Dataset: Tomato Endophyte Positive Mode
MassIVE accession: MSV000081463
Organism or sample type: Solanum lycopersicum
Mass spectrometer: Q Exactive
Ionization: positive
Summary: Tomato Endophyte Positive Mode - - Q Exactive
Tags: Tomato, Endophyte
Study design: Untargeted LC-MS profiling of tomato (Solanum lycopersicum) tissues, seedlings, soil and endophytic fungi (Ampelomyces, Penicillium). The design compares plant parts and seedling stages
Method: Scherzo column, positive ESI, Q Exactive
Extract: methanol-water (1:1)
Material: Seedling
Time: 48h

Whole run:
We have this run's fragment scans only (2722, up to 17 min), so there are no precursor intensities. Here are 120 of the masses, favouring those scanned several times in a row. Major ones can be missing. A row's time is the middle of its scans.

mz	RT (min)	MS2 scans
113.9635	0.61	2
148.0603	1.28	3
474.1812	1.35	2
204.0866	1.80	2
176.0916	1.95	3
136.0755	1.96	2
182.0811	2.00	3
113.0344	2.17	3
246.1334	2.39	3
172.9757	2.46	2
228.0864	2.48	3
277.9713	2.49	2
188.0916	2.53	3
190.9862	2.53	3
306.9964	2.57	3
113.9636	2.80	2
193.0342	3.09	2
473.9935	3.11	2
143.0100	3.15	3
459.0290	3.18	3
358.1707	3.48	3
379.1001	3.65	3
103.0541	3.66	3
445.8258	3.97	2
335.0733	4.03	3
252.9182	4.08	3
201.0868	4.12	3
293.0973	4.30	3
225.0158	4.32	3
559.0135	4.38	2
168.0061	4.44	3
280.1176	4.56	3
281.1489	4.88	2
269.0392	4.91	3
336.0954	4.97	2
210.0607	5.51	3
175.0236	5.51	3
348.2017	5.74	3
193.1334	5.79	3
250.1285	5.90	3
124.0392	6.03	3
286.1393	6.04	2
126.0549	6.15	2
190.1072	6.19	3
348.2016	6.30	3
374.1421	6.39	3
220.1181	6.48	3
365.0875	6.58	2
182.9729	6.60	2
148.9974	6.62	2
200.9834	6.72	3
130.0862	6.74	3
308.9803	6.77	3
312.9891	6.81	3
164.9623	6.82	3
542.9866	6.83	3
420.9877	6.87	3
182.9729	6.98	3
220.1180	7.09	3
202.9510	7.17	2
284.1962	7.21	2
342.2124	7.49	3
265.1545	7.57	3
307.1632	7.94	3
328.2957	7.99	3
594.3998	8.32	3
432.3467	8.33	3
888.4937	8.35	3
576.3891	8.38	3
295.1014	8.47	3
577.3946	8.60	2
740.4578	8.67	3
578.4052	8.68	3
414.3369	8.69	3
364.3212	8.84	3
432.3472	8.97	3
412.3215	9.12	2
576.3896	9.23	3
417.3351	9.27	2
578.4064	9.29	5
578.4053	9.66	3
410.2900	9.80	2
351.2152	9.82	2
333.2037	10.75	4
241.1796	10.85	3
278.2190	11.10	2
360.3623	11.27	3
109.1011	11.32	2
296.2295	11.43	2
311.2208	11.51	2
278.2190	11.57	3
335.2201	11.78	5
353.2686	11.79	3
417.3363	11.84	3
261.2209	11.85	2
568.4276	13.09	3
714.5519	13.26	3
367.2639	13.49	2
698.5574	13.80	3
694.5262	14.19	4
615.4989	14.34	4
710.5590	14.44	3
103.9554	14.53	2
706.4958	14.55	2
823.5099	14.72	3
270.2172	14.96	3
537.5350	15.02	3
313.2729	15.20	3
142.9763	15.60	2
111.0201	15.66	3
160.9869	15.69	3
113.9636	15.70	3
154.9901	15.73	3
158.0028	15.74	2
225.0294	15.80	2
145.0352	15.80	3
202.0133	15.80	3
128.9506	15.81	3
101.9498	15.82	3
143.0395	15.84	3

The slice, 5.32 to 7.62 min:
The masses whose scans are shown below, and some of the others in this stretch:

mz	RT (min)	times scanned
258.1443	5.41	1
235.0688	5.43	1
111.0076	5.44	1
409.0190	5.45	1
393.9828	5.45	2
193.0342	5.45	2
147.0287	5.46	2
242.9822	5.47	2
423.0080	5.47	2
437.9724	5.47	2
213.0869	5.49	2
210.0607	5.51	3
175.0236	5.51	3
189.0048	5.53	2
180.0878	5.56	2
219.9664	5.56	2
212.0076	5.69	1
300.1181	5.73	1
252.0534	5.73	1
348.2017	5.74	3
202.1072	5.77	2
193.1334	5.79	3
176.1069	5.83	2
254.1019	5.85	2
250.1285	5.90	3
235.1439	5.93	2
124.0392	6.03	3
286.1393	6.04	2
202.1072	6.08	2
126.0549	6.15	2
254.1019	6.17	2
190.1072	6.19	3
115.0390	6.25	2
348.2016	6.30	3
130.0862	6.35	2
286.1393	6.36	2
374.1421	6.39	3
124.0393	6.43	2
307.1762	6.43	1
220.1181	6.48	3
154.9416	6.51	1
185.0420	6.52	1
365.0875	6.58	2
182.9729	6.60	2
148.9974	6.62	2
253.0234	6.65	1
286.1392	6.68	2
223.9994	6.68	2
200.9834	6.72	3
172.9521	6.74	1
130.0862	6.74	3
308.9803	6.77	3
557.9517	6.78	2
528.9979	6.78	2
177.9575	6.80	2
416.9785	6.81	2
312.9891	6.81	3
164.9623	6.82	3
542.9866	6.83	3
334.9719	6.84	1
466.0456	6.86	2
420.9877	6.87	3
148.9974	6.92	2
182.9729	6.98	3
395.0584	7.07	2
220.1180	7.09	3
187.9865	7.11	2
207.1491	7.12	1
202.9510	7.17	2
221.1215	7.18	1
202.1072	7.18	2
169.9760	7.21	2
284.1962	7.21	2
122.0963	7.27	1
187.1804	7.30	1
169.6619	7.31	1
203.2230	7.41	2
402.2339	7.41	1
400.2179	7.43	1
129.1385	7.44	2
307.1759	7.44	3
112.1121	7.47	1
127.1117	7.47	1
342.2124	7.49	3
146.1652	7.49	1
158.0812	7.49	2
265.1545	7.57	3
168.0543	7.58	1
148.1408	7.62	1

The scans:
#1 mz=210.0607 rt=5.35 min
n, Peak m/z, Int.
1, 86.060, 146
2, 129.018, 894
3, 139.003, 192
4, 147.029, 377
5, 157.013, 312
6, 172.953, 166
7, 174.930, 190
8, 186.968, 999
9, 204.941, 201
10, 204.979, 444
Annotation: Composition C6H12NO7+; not identified further. Much of the strong signal is not assigned to this ion.

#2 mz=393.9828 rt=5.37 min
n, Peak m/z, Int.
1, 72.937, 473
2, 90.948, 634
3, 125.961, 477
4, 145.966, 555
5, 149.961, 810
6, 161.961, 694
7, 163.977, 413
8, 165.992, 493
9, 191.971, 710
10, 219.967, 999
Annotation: Likely inorganic or metal-containing ion.

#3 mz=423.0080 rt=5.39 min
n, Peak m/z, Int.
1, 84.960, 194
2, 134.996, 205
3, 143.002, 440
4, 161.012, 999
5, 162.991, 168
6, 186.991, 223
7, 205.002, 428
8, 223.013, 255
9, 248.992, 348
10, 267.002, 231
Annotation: Likely metal adduct ion.

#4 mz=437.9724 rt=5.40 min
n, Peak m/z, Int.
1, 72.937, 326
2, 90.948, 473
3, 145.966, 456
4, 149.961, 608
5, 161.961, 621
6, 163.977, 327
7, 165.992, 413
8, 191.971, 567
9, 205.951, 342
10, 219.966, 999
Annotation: Likely inorganic or metal-containing ion.

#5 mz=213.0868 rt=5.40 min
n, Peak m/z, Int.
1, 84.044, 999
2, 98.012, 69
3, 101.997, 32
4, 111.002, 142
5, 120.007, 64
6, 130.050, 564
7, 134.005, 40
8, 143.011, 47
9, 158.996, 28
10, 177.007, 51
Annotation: Ion formula probably C9H13N2O4+.
Peak assignments: m/z 130.050 C5H8NO3+ loss of C4H5NO | m/z 84.044 C4H6NO+

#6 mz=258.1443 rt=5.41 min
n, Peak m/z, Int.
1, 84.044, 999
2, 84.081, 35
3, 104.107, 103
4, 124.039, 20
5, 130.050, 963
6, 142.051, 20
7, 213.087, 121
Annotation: Ion formula probably C11H20N3O4+. Class: Carboxylic acids and derivatives.
Peak assignments: m/z 213.087 C9H13N2O4+ loss of C2H7N | m/z 130.050 C5H8NO3+ | m/z 104.107 C5H14NO+ | m/z 84.044 C4H6NO+

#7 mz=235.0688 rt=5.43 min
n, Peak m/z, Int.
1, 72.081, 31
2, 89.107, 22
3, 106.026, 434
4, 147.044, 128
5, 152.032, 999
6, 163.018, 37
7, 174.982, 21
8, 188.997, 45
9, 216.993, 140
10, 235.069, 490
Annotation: Ion C9H12N2NaO4+, likely [M+Na]+ of C9H12N2O4; structure open. Class: Carboxylic acids and derivatives.
Peak assignments: m/z 235.069 C9H12N2NaO4+ (precursor) | m/z 152.032 C5H7NNaO3+ loss of C4H5NO | m/z 147.044 C9H7O2+ | m/z 106.026 C4H5NNaO+

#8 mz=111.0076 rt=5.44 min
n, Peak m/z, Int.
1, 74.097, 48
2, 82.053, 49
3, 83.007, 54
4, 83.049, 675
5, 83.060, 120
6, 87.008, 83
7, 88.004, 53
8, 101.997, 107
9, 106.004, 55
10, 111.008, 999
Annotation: Composition C5H3O3+; not identified further. Possibly formed in the source.

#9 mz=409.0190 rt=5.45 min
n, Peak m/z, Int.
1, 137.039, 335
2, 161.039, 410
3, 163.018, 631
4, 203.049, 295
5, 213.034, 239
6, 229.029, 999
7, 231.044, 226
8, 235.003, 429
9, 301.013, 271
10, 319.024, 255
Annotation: Likely metal adduct ion.

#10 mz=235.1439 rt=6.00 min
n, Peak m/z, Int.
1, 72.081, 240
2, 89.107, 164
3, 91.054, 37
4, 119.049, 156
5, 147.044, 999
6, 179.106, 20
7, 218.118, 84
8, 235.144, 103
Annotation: Likely Coumaroyl putrescin, NCCCCNC(=O)C=Cc1ccc(O)cc1 or a close isomer (C13H18N2O2, [M+H]+). Class: Cinnamic acids and derivatives.
Chance of each structure for C13H18N2O2 [M+H]+: Coumaroyl putrescin, NCCCCNC(=O)C=Cc1ccc(O)cc1 45% | something else 55%
Peak assignments: m/z 235.144 C13H19N2O2+ (precursor) | m/z 218.118 C13H16NO2+ loss of NH3 | m/z 147.044 C9H7O2+ loss of C4H12N2 | m/z 119.049 C8H7O+ | m/z 89.107 C4H13N2+ | m/z 72.081 C4H10N+

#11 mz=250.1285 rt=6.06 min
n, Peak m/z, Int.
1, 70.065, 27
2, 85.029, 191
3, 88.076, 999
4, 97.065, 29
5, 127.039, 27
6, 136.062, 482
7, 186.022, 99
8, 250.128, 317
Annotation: Ion C11H16N5O2+, likely [M+H]+ of C11H15N5O2; structure open. A better scan would help confirm this.
Peak assignments: m/z 250.128 C11H16N5O2+ (precursor) | m/z 136.062 C5H6N5+ | m/z 88.076 C4H10NO+ | m/z 85.029 C4H5O2+

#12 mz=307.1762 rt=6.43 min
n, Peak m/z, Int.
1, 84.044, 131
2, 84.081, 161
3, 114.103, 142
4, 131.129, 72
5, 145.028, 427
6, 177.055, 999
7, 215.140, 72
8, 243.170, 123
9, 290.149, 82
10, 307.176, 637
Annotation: [M+H]+ of C15H22N4O3, probably Feruloyl agmatine, COc1cc(C=CC(=O)NCCCCNC(=N)N)ccc1O. Class: Cinnamic acids and derivatives.
Chance of each structure for C15H22N4O3 [M+H]+: Feruloyl agmatine, COc1cc(C=CC(=O)NCCCCNC(=N)N)ccc1O 77% | something else 23%
Peak assignments: m/z 307.176 C15H23N4O3+ (precursor) | m/z 290.149 C15H20N3O3+ loss of NH3 | m/z 215.140 C10H19N2O3+ loss of C5H4N2 | m/z 177.055 C10H9O3+ feruloyl acylium | m/z 145.028 C9H5O2+ | m/z 131.129 C5H15N4+ (*NCCCCNC(=N)N) | m/z 114.103 C5H12N3+ (*CCCCNC(=N)N) | m/z 84.081 C5H10N+ | m/z 84.044 C4H6NO+

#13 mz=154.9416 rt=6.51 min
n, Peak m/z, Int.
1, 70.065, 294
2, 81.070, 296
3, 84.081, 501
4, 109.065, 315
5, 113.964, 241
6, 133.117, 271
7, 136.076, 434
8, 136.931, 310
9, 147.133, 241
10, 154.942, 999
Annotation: Mass differences fit H2O to 136.931.

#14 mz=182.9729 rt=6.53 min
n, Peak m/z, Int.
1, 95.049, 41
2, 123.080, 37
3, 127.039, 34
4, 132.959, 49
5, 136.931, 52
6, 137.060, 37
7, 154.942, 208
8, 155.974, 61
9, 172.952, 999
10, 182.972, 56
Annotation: Likely inorganic or metal-containing ion.

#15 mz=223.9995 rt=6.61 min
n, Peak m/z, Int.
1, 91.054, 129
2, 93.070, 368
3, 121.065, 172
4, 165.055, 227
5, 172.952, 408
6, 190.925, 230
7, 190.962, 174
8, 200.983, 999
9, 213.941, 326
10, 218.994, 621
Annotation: Unassigned.

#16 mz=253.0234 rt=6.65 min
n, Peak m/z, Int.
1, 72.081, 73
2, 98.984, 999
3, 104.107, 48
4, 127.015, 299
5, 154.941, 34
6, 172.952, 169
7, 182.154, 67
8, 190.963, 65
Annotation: Ion formula probably C4H15O8P2+. Class: Organic phosphoric acids and derivatives.
Peak assignments: m/z 127.015 C2H8O4P+ | m/z 98.984 H4O4P+

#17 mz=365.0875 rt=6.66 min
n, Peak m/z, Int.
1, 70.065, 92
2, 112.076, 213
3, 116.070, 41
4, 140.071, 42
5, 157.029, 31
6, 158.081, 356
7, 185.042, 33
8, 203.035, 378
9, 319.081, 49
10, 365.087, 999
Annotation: Tentative formulas, best first: C18H13N4O5+ 0.68. Mass differences fit CH2O2 to 319.081, C6H10O5 to 203.035. Low-mass fragments fit 158.081 C7H12NO3+, 140.071 C7H10NO2+, 116.070 C5H10NO2+, 112.076 C6H10NO+, 70.065 C4H8N+. Often a marker: 70.065 (proline immonium); isomers are possible.

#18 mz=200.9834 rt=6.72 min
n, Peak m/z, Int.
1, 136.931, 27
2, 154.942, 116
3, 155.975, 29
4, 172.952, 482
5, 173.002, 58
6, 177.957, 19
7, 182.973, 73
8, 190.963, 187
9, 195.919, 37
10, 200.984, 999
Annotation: Likely inorganic or metal-containing ion.

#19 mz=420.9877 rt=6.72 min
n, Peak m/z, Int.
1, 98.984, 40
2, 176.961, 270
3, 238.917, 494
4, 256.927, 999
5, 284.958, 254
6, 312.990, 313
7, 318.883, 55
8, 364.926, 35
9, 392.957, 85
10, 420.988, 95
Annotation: Likely inorganic or metal-containing ion.

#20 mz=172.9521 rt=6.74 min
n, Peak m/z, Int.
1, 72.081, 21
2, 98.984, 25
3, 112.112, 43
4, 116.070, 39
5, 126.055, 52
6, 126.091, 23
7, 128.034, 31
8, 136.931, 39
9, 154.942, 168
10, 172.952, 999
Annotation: Reads as iron adduct ion (FeC2H3N3O3+).

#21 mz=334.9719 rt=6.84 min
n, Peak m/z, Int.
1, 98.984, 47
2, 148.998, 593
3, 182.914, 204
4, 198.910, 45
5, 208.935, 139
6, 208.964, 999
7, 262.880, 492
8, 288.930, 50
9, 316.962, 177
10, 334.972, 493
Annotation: Likely inorganic or metal-containing ion.

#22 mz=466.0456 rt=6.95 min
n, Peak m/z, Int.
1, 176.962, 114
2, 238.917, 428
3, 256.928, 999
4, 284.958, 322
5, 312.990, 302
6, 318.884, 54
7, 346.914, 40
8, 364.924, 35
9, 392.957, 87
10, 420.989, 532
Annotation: Likely inorganic or metal-containing ion.

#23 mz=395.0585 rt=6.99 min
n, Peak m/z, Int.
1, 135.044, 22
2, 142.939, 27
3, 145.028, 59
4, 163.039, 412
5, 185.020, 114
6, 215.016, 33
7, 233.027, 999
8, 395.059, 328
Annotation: Tentatively 2-O-caffeoylglucaric acid, O=C(C=Cc1ccc(O)c(O)c1)OC(C(=O)O)C(O)C(O)C(O)C(=O)O (C15H16O11, [M+Na]+). Class: Organooxygen compounds.
Chance of each structure for C15H16O11 [M+Na]+: 2-O-caffeoylglucaric acid, O=C(C=Cc1ccc(O)c(O)c1)OC(C(=O)O)C(O)C(O)C(O)C(=O)O 60% | O=C(C=Cc1ccc(O)c(O)c1)OC(=O)C(O)C(O)C(O)C(O)C(=O)O 4% | something else 36%
Peak assignments: m/z 395.059 C15H16NaO11+ (precursor) | m/z 233.027 C6H10NaO8+ | m/z 185.020 C9H6NaO3+ | m/z 163.039 C9H7O3+ | m/z 145.028 C9H5O2+

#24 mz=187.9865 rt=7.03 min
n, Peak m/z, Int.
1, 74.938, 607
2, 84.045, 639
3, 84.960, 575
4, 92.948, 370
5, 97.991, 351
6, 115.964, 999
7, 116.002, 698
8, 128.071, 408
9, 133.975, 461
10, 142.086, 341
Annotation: Unassigned.

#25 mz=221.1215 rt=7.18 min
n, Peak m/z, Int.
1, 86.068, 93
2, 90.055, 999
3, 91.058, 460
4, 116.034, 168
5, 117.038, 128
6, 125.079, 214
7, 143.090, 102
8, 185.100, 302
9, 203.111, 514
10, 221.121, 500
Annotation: Composition C9H18NO5+; not identified further. The selected precursor is its M+1 isotope peak.

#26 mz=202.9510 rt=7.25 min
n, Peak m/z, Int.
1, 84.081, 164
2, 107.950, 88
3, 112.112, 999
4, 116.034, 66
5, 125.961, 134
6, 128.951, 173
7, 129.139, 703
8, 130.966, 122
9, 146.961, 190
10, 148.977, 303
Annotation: Reads as iron adduct ion (FeC4H5NO5+). A better scan would help confirm this.

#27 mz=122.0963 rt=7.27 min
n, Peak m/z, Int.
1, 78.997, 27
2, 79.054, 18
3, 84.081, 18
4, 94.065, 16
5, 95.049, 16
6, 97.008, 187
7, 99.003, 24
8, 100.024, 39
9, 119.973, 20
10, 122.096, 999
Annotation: Composition C8H12N+; not identified further.

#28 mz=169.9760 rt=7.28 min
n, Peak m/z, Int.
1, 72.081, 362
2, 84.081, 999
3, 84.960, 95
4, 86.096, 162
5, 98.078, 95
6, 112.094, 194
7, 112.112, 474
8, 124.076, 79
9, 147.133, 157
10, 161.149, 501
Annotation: No annotation.

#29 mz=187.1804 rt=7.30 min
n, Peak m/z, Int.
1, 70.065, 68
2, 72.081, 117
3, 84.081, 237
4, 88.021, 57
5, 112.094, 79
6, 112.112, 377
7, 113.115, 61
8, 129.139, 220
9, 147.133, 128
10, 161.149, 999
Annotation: Composition C10H23N2O+; not identified further. A better scan would help confirm this. Much of the strong signal is not assigned to this ion.

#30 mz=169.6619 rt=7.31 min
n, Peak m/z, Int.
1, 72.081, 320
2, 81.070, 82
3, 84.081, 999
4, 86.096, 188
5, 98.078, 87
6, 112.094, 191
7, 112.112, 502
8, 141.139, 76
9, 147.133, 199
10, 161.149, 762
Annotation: No annotation.

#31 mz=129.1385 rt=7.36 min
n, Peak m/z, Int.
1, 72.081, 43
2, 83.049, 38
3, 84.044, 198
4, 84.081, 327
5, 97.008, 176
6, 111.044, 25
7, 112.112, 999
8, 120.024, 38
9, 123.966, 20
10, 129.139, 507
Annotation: Ion C7H17N2+, likely [M+H]+ of C7H16N2; structure open. A better scan would help confirm this.
Chance of each structure for C7H16N2 [M+H]+: 3-pyrrolidin-1-ylpropan-1-amine, NCCCN1CCCC1 12% | 1,5-diazonane, C1CCNCCCNC1 4% | something else 84%
Peak assignments: m/z 129.139 C7H17N2+ (precursor) | m/z 112.112 C7H14N+ loss of NH3 | m/z 84.081 C5H10N+ loss of C2H7N | m/z 72.081 C4H10N+ loss of C3H7N

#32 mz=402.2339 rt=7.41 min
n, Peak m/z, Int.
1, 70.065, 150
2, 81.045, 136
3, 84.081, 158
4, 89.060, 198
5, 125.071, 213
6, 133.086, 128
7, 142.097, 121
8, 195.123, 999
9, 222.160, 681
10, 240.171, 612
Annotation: Ion C17H32N5O6+, likely [M+H]+ of C17H31N5O6; structure open. A better scan would help confirm this.
Peak assignments: m/z 240.171 C12H22N3O2+ | m/z 222.160 C12H20N3O+ | m/z 195.123 C8H19O5+ | m/z 142.097 C6H12N3O+ | m/z 133.086 C6H13O3+ | m/z 125.071 C6H9N2O+ | m/z 89.060 C4H9O2+ | m/z 84.081 C5H10N+ | m/z 81.045 C4H5N2+ | m/z 70.065 C4H8N+

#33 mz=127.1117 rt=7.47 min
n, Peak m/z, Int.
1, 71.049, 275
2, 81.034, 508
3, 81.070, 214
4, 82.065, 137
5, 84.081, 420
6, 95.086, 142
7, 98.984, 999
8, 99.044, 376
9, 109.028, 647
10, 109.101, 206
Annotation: Mass differences fit H2O to 109.101, CH4O to 95.086, C2H6O to 81.070, C4H8 to 71.049. Low-mass fragments fit 109.101 C8H13+, 95.086 C7H11+, 84.081 C5H10N+, 82.065 C5H8N+, 81.070 C6H9+, 71.049 C4H7O+. Often a marker: 84.081 (lysine or pipecolate immonium); isomers are possible.

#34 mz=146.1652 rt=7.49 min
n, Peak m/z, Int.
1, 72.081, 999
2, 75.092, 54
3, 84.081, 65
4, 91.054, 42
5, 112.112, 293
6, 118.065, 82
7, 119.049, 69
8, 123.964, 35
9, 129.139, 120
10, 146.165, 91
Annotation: Putatively spermidine (C7H19N3, [M+H]+): NCCCCNCCCN. (Organic nitrogen compounds > Organonitrogen compounds).
Peak assignments: m/z 146.165 C7H20N3+ (precursor) | m/z 129.139 C7H17N2+ loss of NH3 | m/z 75.092 C3H11N2+ loss of C4H9N | m/z 72.081 C4H10N+ (*CCCCN)

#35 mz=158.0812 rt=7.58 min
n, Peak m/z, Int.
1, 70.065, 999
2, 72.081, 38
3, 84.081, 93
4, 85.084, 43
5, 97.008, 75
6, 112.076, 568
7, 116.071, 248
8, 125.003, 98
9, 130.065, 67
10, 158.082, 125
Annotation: [M+H]+ of C7H11NO3, probably N-acetylproline, CC(=O)N1CCCC1C(=O)O. Class: Carboxylic acids and derivatives.
Chance of each structure for C7H11NO3 [M+H]+: N-acetylproline, CC(=O)N1CCCC1C(=O)O 77% | 2-acetamidopent-4-enoic acid, C=CCC(NC(C)=O)C(=O)O 3% | something else 20%
Peak assignments: m/z 158.082 C7H12NO3+ (precursor) | m/z 116.071 C5H10NO2+ loss of C2H2O | m/z 112.076 C6H10NO+ loss of CH2O2 | m/z 84.081 C5H10N+ loss of C2H2O3 | m/z 70.065 C4H8N+ pyrrolinium (proline/pyrrolidine immonium)

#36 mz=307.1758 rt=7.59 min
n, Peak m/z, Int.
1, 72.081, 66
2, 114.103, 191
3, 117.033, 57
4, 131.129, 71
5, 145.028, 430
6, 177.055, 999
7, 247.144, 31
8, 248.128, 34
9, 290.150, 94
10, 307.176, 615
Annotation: Putatively Feruloyl agmatine (C15H22N4O3, [M+H]+): COc1cc(C=CC(=O)NCCCCN=C(N)N)ccc1O. Class: Phenylpropanoids and polyketides > Cinnamic acids and derivatives.
Peak assignments: m/z 307.176 C15H23N4O3+ (precursor) | m/z 177.055 C10H9O3+ feruloyl acylium | m/z 145.028 C9H5O2+ | m/z 131.129 C5H15N4+ (*NCCCCN=C(N)N) | m/z 114.103 C5H12N3+ (*CCCCN=C(N)N) | m/z 72.081 C4H10N+

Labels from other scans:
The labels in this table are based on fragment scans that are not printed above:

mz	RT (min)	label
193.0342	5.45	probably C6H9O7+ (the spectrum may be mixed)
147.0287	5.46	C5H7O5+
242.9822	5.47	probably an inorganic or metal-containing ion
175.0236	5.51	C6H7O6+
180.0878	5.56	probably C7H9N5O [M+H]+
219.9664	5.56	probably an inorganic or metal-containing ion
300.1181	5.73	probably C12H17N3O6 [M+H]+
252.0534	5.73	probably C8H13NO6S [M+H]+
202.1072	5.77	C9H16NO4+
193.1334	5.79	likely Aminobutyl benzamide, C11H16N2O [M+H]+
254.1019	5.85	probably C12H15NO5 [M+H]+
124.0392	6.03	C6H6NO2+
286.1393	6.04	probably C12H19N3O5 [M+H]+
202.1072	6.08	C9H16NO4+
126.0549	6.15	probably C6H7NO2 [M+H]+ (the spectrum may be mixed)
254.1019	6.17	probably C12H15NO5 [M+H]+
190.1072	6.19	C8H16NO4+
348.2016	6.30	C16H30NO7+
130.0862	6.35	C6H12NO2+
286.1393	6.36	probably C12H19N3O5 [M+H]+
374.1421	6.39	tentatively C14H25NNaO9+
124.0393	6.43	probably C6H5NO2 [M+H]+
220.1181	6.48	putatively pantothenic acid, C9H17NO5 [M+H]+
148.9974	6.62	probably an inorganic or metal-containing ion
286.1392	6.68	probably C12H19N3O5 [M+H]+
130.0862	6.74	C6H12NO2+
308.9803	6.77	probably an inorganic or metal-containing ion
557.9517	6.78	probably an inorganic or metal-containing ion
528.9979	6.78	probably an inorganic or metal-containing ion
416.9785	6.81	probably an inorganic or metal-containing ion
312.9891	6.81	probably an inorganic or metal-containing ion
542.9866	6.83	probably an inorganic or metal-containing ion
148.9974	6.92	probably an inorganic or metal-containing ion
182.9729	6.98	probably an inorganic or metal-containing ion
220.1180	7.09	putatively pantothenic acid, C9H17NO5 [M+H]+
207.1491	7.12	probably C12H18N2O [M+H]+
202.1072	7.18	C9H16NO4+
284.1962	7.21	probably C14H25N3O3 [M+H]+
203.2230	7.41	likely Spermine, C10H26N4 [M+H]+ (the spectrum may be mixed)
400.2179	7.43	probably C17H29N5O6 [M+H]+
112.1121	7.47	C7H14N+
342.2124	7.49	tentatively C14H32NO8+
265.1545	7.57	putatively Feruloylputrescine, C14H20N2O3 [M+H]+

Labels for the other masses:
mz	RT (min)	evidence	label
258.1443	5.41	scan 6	tentatively C11H20N3O4+
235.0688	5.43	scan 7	probably C9H12N2O4 [M+Na]+
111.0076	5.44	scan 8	probably C5H3O3+
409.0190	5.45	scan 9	probably a metal adduct ion
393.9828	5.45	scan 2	probably an inorganic or metal-containing ion
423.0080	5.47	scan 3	probably a metal adduct ion
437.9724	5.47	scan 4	probably an inorganic or metal-containing ion
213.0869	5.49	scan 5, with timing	probably [M+H]+ of the molecule that gives 235.0688 (C9H12N2O4)
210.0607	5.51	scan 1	probably C6H12NO7+ (the spectrum may be mixed)
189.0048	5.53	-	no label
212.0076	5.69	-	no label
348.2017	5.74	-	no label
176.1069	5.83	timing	probably [M+H-NH3]+ of the molecule that gives 193.1334 (likely Aminobutyl benzamide)
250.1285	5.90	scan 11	probably C11H15N5O2 [M+H]+
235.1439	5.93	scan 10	likely Coumaroyl putrescin or an isomer, C13H18N2O2 [M+H]+
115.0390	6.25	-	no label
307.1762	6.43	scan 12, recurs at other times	likely Feruloyl agmatine, C15H22N4O3 [M+H]+ (perhaps background, or a peak's tail)
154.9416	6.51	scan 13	no label
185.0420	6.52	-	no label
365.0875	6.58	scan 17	no label
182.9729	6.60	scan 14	probably an inorganic or metal-containing ion
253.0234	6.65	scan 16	tentatively C4H15O8P2+
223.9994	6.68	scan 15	no label
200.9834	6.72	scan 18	probably an inorganic or metal-containing ion
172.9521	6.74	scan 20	probably an iron adduct ion
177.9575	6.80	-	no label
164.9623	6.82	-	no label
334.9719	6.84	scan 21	probably an inorganic or metal-containing ion
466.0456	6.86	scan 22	probably an inorganic or metal-containing ion
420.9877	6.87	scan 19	probably an inorganic or metal-containing ion
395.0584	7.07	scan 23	tentatively 2-O-caffeoylglucaric acid, C15H16O11 [M+Na]+
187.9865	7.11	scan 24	no label
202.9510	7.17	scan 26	probably an iron adduct ion
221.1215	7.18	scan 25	perhaps an isotope peak of C9H18NO5+
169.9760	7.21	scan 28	no label
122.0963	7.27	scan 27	probably C8H12N+
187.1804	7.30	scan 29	probably C10H23N2O+ (the spectrum may be mixed)
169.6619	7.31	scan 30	no label
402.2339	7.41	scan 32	probably C17H31N5O6 [M+H]+
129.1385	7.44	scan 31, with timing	probably [M+H-NH3]+ of the molecule that gives 146.1652 (putatively spermidine)
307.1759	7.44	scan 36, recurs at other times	putatively Feruloyl agmatine, C15H22N4O3 [M+H]+ (perhaps background, or a peak's tail)
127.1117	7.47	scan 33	no label
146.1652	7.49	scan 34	putatively spermidine, C7H19N3 [M+H]+
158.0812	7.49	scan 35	likely N-acetylproline, C7H11NO3 [M+H]+
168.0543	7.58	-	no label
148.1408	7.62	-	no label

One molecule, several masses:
- At 5.43 min, 2 masses probably come from one molecule, C9H12N2O4: 235.0688 [M+Na]+ and 213.0869 [M+H]+.
- At 5.79 min, 2 masses probably come from one molecule, likely Aminobutyl benzamide (C11H16N2O): 193.1334 [M+H]+ and 176.1069 [M+H-NH3]+.
- At 7.49 min, 2 masses probably come from one molecule, putatively spermidine (C7H19N3): 146.1652 [M+H]+ and 129.1385 [M+H-NH3]+.